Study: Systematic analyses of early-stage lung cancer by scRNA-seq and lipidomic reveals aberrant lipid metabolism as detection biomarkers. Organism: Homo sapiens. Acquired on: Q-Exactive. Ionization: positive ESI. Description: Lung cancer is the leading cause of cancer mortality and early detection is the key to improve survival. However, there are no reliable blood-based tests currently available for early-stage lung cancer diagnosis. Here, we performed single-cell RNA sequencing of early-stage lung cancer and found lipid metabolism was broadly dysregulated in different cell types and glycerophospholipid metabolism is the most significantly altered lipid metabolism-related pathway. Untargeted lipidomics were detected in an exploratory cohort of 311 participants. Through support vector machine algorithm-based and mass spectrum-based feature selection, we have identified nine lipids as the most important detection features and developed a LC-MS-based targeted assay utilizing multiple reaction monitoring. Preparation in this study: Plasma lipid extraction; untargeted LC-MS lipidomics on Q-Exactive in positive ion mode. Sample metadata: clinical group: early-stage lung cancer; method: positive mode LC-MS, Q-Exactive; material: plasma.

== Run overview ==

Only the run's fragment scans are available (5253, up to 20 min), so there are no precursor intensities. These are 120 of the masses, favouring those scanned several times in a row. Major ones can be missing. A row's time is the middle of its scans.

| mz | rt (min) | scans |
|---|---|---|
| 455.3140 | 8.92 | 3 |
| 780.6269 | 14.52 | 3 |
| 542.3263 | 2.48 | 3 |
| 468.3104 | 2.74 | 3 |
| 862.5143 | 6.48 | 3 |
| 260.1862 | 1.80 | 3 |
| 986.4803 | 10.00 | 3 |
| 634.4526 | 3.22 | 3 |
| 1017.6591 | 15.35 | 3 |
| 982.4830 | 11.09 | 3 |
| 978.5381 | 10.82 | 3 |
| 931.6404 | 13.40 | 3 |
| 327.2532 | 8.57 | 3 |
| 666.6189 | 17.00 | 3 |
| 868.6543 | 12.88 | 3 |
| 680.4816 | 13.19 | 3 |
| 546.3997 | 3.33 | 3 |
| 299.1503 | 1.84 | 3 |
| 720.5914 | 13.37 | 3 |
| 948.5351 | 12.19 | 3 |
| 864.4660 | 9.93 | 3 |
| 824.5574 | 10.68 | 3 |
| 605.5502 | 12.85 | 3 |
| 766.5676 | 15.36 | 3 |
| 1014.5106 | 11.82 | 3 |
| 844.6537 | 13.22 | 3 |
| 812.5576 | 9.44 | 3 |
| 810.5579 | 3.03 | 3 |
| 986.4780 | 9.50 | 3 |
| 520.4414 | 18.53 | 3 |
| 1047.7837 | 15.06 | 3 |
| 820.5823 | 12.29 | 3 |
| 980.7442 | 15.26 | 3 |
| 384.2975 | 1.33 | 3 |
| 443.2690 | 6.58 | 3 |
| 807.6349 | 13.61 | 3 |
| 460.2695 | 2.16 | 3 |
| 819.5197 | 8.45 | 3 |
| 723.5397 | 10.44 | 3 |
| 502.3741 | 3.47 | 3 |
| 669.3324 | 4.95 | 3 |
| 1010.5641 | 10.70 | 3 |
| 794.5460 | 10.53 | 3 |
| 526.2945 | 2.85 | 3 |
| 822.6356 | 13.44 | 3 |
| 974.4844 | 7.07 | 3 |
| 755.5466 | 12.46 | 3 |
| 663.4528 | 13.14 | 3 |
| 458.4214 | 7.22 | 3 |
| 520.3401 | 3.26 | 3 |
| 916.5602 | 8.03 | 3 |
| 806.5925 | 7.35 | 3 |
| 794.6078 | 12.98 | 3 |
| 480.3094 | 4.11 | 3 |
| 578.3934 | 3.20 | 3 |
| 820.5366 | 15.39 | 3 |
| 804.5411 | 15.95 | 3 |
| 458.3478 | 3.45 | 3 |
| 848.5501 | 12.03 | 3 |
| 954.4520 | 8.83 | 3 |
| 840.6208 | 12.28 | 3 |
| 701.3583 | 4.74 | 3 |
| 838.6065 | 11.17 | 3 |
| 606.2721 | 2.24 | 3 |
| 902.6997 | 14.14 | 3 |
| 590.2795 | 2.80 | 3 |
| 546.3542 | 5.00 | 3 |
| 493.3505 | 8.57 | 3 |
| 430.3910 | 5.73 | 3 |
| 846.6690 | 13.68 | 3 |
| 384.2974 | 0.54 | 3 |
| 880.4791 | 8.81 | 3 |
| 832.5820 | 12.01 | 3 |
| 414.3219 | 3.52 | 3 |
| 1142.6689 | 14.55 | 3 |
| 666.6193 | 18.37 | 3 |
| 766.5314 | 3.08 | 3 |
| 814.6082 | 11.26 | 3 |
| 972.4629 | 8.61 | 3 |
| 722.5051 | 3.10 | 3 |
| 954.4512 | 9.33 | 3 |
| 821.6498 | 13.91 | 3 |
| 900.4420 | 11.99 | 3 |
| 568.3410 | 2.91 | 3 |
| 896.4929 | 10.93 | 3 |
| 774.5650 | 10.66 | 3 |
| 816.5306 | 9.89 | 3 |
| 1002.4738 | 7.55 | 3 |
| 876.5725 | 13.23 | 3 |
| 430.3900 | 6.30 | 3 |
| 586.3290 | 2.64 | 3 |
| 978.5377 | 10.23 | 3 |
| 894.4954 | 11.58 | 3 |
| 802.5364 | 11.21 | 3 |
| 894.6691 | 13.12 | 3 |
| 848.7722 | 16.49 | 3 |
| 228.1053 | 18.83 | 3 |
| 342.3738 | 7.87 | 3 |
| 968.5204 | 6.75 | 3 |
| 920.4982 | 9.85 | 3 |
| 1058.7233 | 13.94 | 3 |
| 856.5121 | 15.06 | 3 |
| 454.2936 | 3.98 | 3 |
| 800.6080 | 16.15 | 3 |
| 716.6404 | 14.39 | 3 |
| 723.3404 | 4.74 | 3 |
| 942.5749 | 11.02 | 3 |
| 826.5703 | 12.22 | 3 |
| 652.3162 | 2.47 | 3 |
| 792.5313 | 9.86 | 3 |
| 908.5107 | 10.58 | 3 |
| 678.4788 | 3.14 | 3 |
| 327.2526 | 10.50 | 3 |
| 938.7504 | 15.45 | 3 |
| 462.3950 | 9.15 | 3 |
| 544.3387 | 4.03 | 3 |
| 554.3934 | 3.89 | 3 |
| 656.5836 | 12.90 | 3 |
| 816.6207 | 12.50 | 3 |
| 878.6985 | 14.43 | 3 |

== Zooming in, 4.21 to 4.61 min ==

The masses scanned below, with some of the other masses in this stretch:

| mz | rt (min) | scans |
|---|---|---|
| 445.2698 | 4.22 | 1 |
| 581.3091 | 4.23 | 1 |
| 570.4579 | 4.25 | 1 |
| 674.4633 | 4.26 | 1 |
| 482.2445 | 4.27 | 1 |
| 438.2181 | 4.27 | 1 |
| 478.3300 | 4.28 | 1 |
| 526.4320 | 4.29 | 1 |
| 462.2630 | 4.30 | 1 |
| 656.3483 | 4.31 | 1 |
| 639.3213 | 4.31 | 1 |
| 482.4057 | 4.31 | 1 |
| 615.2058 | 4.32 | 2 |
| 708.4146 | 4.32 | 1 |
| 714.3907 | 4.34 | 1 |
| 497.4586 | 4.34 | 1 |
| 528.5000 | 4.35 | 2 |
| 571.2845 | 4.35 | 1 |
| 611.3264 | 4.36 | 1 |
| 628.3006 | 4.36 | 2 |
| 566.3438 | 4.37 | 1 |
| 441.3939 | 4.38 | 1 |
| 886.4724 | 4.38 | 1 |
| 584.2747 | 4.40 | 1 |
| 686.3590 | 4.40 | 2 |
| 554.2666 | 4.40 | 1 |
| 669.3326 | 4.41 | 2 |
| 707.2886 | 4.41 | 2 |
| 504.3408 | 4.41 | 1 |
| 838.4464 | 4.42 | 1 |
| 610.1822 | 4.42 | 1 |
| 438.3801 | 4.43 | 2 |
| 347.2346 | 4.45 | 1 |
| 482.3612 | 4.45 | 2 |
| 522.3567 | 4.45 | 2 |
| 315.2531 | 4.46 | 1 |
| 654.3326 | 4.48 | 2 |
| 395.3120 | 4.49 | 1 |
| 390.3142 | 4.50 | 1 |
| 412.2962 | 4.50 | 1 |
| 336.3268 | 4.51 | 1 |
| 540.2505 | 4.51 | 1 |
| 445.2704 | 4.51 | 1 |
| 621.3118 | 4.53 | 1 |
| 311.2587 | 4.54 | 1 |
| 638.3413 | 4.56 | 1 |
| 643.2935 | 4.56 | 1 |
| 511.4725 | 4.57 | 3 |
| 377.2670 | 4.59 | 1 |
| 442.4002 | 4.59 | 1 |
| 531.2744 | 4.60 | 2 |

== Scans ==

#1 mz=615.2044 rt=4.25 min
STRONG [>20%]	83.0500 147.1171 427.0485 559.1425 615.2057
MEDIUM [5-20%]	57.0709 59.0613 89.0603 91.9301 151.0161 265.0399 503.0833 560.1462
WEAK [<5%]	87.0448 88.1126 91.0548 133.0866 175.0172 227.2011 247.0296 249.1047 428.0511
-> Neutral losses: C4H8 to 559.1425. Fragments with one fitting formula: 89.0603 C4H9O2+, 88.1126 C5H14N+, 59.0613 C2H7N2+, 57.0709 C4H9+. Possible markers: 89.0603 (polyethylene glycol unit).

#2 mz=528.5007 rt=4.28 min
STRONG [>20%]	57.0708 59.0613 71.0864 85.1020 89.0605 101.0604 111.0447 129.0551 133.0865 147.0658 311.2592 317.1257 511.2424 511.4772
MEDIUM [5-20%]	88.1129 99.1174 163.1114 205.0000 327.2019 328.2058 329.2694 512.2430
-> Ion C32H66NO4+, likely [M+NH4]+ of C32H62O4; structure open. Likely class: Fatty Acyls.
Possible structures for C32H62O4 [M+NH4]+ (probability):
bis(11-methyldodecyl) hexanedioate, CC(C)CCCCCCCCCCOC(=O)CCCCC(=O)OCCCCCCCCCCC(C)C (0.09)
ditridecyl hexanedioate, CCCCCCCCCCCCCOC(=O)CCCCC(=O)OCCCCCCCCCCCCC (0.08)
other (0.83)
Peaks:
57.0708 = C4H9+
71.0864 = C5H11+
85.1020 = C6H13+
99.1174 = C7H15+
101.0604 = C5H9O2+
111.0447 = C6H7O2+
129.0551 = C6H9O3+
147.0658 = C6H11O4+
329.2694 = C19H37O4+
511.4772 = C32H63O4+ (NH3 lost)

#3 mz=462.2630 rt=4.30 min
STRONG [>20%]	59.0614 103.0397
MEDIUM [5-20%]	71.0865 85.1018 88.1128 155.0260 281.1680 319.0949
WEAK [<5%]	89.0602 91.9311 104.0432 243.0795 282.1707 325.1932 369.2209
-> Best ion formula, uncertain: C23H41ClNO6+.
Possible structures for C23H37ClO6 [M+NH4]+ (probability):
CCCCCCCCCc1ccc(OCCOCCOCCOCC(=O)O)c(Cl)c1 (in silico) (0.12)
other (0.88)
Peaks:
71.0865 = C5H11+
85.1018 = C6H13+
103.0397 = C4H7O3+
155.0260 = C8H8ClO+
281.1680 = C17H26ClO+
319.0949 = C14H20ClO6+
325.1932 = C19H30ClO2+

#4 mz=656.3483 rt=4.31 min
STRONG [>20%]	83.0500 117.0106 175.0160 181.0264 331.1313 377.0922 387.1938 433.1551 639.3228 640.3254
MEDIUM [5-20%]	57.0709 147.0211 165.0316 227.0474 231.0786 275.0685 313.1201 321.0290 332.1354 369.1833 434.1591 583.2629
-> Neutral losses: NH3 to 639.3228. Fragments with one fitting formula: 57.0709 C4H9+.

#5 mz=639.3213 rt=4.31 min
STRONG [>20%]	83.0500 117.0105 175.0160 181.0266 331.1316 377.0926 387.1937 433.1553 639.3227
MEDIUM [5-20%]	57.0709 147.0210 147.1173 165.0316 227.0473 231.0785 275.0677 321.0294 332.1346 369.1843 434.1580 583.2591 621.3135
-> Neutral losses: C4H8 to 583.2591. Fragments with one fitting formula: 147.1173 C11H15+, 57.0709 C4H9+.

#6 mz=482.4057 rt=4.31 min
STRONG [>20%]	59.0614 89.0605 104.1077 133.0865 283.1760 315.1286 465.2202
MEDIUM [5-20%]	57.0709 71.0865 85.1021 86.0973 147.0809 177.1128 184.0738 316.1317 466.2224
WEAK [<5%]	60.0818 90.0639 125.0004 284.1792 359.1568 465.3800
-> Best ion formula, uncertain: C25H56NO7+.
Peaks:
57.0709 = C4H9+
71.0865 = C5H11+
85.1021 = C6H13+
147.0809 = C10H11O+
283.1760 = C12H27O7+
465.3800 = C25H53O7+ (NH3 lost)

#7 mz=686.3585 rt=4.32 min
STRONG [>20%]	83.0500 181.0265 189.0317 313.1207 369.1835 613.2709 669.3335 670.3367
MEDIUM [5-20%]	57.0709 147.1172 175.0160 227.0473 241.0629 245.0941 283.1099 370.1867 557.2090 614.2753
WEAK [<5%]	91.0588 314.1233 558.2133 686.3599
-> Ion C34H58NO9P2+, likely [M+NH4]+ of C34H54O9P2; structure open.
Peaks:
57.0709 = C4H9+
83.0500 = C5H7O+
147.1172 = C11H15+
175.0160 = C6H8O4P+
181.0265 = C5H10O5P+
189.0317 = C7H10O4P+
227.0473 = C10H12O4P+
241.0629 = C11H14O4P+
245.0941 = C11H18O4P+
283.1099 = C14H20O4P+
313.1207 = C15H22O5P+
369.1835 = C19H30O5P+
557.2090 = C26H39O9P2+
613.2709 = C30H47O9P2+ (C4H11N lost)
669.3335 = C34H55O9P2+ (NH3 lost)
686.3599 = C34H58NO9P2+ precursor

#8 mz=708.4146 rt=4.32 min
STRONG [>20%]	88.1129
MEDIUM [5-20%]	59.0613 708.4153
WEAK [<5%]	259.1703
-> Fragments with one fitting formula: 88.1129 C5H14N+, 59.0613 C2H7N2+.

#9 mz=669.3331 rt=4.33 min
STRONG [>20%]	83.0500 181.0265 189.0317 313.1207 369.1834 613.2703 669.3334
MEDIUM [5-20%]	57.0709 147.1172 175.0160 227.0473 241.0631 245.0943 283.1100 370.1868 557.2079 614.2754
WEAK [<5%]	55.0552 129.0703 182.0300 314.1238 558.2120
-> Comes out with scan 7, and the two masses fit one molecule, C34H54O9P2, as [M+NH4]+ there and [M+H]+ here. The ion is then C34H55O9P2+.
Possible structures for C34H54O9P2 [M+H]+ (probability):
COP(=O)(OCC1(CO)COP(=O)(Oc2ccc(C(C)(C)C)cc2C(C)(C)C)OC1)Oc1ccc(C(C)(C)C)cc1C(C)(C)C (in silico) (0.19)
other (0.81)
Peaks:
55.0552 = C4H7+
57.0709 = C4H9+
83.0500 = C5H7O+
129.0703 = C10H9+
147.1172 = C11H15+
175.0160 = C6H8O4P+
181.0265 = C5H10O5P+
189.0317 = C7H10O4P+
227.0473 = C10H12O4P+
241.0631 = C11H14O4P+
245.0943 = C11H18O4P+
283.1100 = C14H20O4P+
313.1207 = C15H22O5P+
369.1834 = C19H30O5P+
557.2079 = C26H39O9P2+
613.2703 = C30H47O9P2+ (C4H8 lost)
669.3334 = C34H55O9P2+ precursor

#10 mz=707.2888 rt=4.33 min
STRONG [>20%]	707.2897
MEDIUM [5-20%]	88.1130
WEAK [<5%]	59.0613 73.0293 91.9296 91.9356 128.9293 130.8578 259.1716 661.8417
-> Comes out with scan 7, and the two masses fit one molecule, C34H54O9P2, as [M+NH4]+ there and [M+K]+ here. That would make the ion C34H54KO9P2+.

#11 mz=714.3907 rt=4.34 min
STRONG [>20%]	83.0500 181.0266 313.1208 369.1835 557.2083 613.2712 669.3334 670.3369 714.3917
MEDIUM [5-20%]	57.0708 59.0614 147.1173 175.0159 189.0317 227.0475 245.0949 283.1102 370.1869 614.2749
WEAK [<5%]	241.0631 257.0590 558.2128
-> Neutral losses: C2H7N to 669.3334. Fragments with one fitting formula: 147.1173 C11H15+, 59.0614 C2H7N2+, 57.0708 C4H9+.

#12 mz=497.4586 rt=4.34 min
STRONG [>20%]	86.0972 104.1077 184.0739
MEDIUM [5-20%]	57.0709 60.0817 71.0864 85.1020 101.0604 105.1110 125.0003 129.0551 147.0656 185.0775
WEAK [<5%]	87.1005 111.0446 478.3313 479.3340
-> Fragments with one fitting formula: 104.1077 C5H14NO+, 86.0972 C5H12N+, 85.1020 C6H13+, 71.0864 C5H11+, 60.0817 C3H10N+, 57.0709 C4H9+. Possible markers: 104.1077 (choline).

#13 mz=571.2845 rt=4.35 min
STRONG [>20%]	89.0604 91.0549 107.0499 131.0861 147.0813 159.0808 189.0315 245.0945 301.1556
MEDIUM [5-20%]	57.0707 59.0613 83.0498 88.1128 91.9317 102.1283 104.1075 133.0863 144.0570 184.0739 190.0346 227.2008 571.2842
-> Fragments with one fitting formula: 131.0861 C10H11+, 104.1075 C5H14NO+, 102.1283 C6H16N+, 91.0549 C7H7+, 89.0604 C4H9O2+, 88.1128 C5H14N+, 59.0613 C2H7N2+, 57.0707 C4H9+. Possible markers: 104.1075 (choline), 91.0549 (benzyl or tropylium), 89.0604 (polyethylene glycol unit).

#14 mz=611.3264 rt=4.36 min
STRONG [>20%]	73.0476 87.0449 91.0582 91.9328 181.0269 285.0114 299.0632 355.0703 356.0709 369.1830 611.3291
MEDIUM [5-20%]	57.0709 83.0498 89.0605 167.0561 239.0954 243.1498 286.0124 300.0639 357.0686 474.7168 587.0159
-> Fragments with one fitting formula: 89.0605 C4H9O2+, 87.0449 C4H7O2+, 57.0709 C4H9+. Possible markers: 89.0605 (polyethylene glycol unit).

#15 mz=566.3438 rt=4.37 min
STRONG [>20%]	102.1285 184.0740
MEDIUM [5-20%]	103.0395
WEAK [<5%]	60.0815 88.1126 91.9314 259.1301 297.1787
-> Fragments with one fitting formula: 103.0395 C4H7O3+, 102.1285 C6H16N+. Candidate ion formulas, none certain: C27H53NO9P+ 0.20.

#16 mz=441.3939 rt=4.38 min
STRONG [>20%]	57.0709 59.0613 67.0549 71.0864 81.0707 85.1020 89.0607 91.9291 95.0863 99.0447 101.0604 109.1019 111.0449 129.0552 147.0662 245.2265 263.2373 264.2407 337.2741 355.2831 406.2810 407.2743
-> Ion C27H53O4+, likely [M+H]+ of C27H52O4; structure open. Likely class: Fatty Acyls.
Peaks:
57.0709 = C4H9+
67.0549 = C5H7+
71.0864 = C5H11+
81.0707 = C6H9+
85.1020 = C6H13+
95.0863 = C7H11+
99.0447 = C5H7O2+
101.0604 = C5H9O2+
109.1019 = C8H13+
111.0449 = C6H7O2+
129.0552 = C6H9O3+
147.0662 = C6H11O4+

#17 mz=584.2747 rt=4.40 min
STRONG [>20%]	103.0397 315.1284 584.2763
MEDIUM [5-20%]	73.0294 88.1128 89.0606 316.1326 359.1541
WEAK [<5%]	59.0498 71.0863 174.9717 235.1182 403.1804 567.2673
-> Best ion formula, uncertain: C27H48Cl2NO8+.
Possible structures for C27H44Cl2O8 [M+NH4]+ (probability):
CCCCCCCCCc1cc(Cl)c(OCCOCCOCCOCCOCCOCC(=O)O)c(Cl)c1 (in silico) (0.08)
CCCCCCCCCc1ccc(OCCOCCOCCOCCOCCOCC(=O)O)c(Cl)c1Cl (in silico) (0.03)
other (0.89)
Peaks:
73.0294 = C3H5O2+
103.0397 = C4H7O3+
315.1284 = C17H25Cl2O+
359.1541 = C19H29Cl2O2+
403.1804 = C21H33Cl2O3+
584.2763 = C27H48Cl2NO8+ precursor

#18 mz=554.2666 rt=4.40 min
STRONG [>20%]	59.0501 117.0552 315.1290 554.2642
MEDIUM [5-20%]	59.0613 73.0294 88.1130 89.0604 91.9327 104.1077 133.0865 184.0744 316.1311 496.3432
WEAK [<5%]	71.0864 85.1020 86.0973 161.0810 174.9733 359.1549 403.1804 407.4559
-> Fragments with one fitting formula: 117.0552 C5H9O3+, 104.1077 C5H14NO+, 89.0604 C4H9O2+, 88.1130 C5H14N+, 73.0294 C3H5O2+, 59.0613 C2H7N2+, 59.0501 C3H7O+. Possible markers: 89.0604 (polyethylene glycol unit).

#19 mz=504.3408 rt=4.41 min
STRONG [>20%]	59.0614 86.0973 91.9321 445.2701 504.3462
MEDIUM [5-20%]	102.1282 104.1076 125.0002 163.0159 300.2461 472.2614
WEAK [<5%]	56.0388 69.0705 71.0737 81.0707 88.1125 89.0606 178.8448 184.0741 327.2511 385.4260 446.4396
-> Tentatively the lipid LPC O-16:0 (C24H52NO6P, [M+Na]+). This scan alone may not settle the call.
Peaks:
69.0705 = C5H9+
81.0707 = C6H9+
86.0973 = C5H12N+
88.1125 = C5H14N+
102.1282 = C6H16N+
104.1076 = C5H14NO+
445.2701 = C21H43NaO6P+ (C3H9N lost)
504.3462 = C24H52NNaO6P+ precursor

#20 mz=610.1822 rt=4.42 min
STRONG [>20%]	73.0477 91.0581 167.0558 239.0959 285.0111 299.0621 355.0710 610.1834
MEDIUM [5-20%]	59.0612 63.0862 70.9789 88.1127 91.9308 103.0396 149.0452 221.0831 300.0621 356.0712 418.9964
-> Likely siloxane background ion.

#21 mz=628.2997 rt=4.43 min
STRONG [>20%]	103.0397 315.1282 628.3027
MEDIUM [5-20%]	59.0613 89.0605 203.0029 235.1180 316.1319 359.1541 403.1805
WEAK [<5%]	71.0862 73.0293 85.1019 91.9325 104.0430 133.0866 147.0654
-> Fragments with one fitting formula: 103.0397 C4H7O3+, 89.0605 C4H9O2+, 59.0613 C2H7N2+.

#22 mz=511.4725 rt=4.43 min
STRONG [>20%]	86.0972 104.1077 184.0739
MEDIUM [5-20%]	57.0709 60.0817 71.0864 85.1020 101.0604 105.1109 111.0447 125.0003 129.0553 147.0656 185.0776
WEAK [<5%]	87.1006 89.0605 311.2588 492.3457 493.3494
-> Fragments with one fitting formula: 104.1077 C5H14NO+, 86.0972 C5H12N+, 85.1020 C6H13+, 71.0864 C5H11+, 60.0817 C3H10N+, 57.0709 C4H9+. Possible markers: 104.1077 (choline).

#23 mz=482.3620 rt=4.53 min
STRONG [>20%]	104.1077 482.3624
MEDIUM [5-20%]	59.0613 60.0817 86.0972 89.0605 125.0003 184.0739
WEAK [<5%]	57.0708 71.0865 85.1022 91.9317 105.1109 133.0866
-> Appears at about the same time as scan 19, and together they fit one molecule, C24H52NO6P, as [M+Na]+ there and [M+H]+ here. [M+H]+ of LPC O-16:0, C24H52NO6P; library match, given at the level the spectrum supports. Compound class: ether lysophosphatidylcholine.
Peaks:
57.0708 = C4H9+
60.0817 = C3H10N+
71.0865 = C5H11+
85.1022 = C6H13+
86.0972 = C5H12N+
104.1077 = C5H14NO+
125.0003 = C2H6O4P+
184.0739 = C5H15NO4P+
482.3624 = C24H53NO6P+ precursor

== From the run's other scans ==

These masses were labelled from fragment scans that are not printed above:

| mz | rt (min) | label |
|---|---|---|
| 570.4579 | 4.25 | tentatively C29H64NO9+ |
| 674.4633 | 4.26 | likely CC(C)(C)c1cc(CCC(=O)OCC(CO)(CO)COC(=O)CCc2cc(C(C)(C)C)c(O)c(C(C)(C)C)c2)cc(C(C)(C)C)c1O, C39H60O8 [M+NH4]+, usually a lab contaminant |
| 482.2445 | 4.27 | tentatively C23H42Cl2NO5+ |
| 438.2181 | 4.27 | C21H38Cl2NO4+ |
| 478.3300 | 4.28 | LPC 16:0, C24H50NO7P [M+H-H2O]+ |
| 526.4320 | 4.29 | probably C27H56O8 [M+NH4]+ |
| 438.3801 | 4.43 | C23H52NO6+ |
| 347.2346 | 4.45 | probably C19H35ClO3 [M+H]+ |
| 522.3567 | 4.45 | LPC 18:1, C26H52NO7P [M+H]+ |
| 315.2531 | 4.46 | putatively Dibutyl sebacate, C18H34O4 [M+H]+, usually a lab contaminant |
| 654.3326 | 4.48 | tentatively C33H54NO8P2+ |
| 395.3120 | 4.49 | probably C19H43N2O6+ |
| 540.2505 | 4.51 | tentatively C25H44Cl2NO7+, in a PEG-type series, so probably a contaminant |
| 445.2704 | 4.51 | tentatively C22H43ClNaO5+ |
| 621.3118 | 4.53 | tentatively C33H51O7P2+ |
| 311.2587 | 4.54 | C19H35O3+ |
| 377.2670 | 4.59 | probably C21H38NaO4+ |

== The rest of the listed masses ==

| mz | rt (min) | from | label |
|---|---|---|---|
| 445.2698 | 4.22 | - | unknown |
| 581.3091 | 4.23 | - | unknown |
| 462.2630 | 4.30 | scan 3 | tentatively C23H41ClNO6+ |
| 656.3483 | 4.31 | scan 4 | unknown |
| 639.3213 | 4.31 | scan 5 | unknown |
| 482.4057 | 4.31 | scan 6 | tentatively C25H56NO7+ |
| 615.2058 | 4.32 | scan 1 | unknown |
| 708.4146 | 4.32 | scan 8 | unknown |
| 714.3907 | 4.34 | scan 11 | unknown |
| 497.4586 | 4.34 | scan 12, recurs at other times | unknown (perhaps background, or a peak's tail) |
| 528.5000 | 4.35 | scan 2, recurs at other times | probably C32H62O4 [M+NH4]+ (perhaps background, or a peak's tail) |
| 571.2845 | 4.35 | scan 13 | unknown |
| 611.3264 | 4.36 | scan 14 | unknown |
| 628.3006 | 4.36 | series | probably an ethoxylated polymer, in a series with steps of C2H4O |
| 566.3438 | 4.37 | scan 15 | unknown |
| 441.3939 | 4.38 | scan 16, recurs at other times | probably C27H52O4 [M+H]+ (perhaps background, or a peak's tail) |
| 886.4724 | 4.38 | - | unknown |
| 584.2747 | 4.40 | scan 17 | tentatively C27H48Cl2NO8+, in a PEG-type series, so probably a contaminant |
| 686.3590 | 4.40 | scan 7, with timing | probably [M+NH4]+ of the molecule that gives 669.3326 (C34H54O9P2) |
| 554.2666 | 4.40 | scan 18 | unknown |
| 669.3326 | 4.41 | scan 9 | probably C34H54O9P2 [M+H]+ |
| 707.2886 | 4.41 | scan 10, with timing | probably [M+K]+ of the molecule that gives 669.3326 (C34H54O9P2) |
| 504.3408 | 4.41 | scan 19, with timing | probably [M+Na]+ of the molecule that gives 482.3612 (putatively LPC O-16:0) |
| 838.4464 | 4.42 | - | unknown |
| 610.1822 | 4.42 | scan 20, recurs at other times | probably a siloxane background ion (perhaps background, or a peak's tail) |
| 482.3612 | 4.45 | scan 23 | putatively LPC O-16:0, C24H52NO6P [M+H]+ |
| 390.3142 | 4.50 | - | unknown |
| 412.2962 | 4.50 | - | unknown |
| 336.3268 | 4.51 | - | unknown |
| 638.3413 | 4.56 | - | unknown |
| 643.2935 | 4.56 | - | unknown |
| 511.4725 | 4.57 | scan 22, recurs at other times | unknown (perhaps background, or a peak's tail) |
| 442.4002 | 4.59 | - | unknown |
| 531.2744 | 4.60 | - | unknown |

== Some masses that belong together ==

- At 4.41 min, 3 masses probably come from one molecule, C34H54O9P2: 669.3326 [M+H]+, 686.3590 [M+NH4]+ and 707.2886 [M+K]+.
- At 4.45 min, 2 masses probably come from one molecule, putatively LPC O-16:0 (C24H52NO6P): 482.3612 [M+H]+ and 504.3408 [M+Na]+.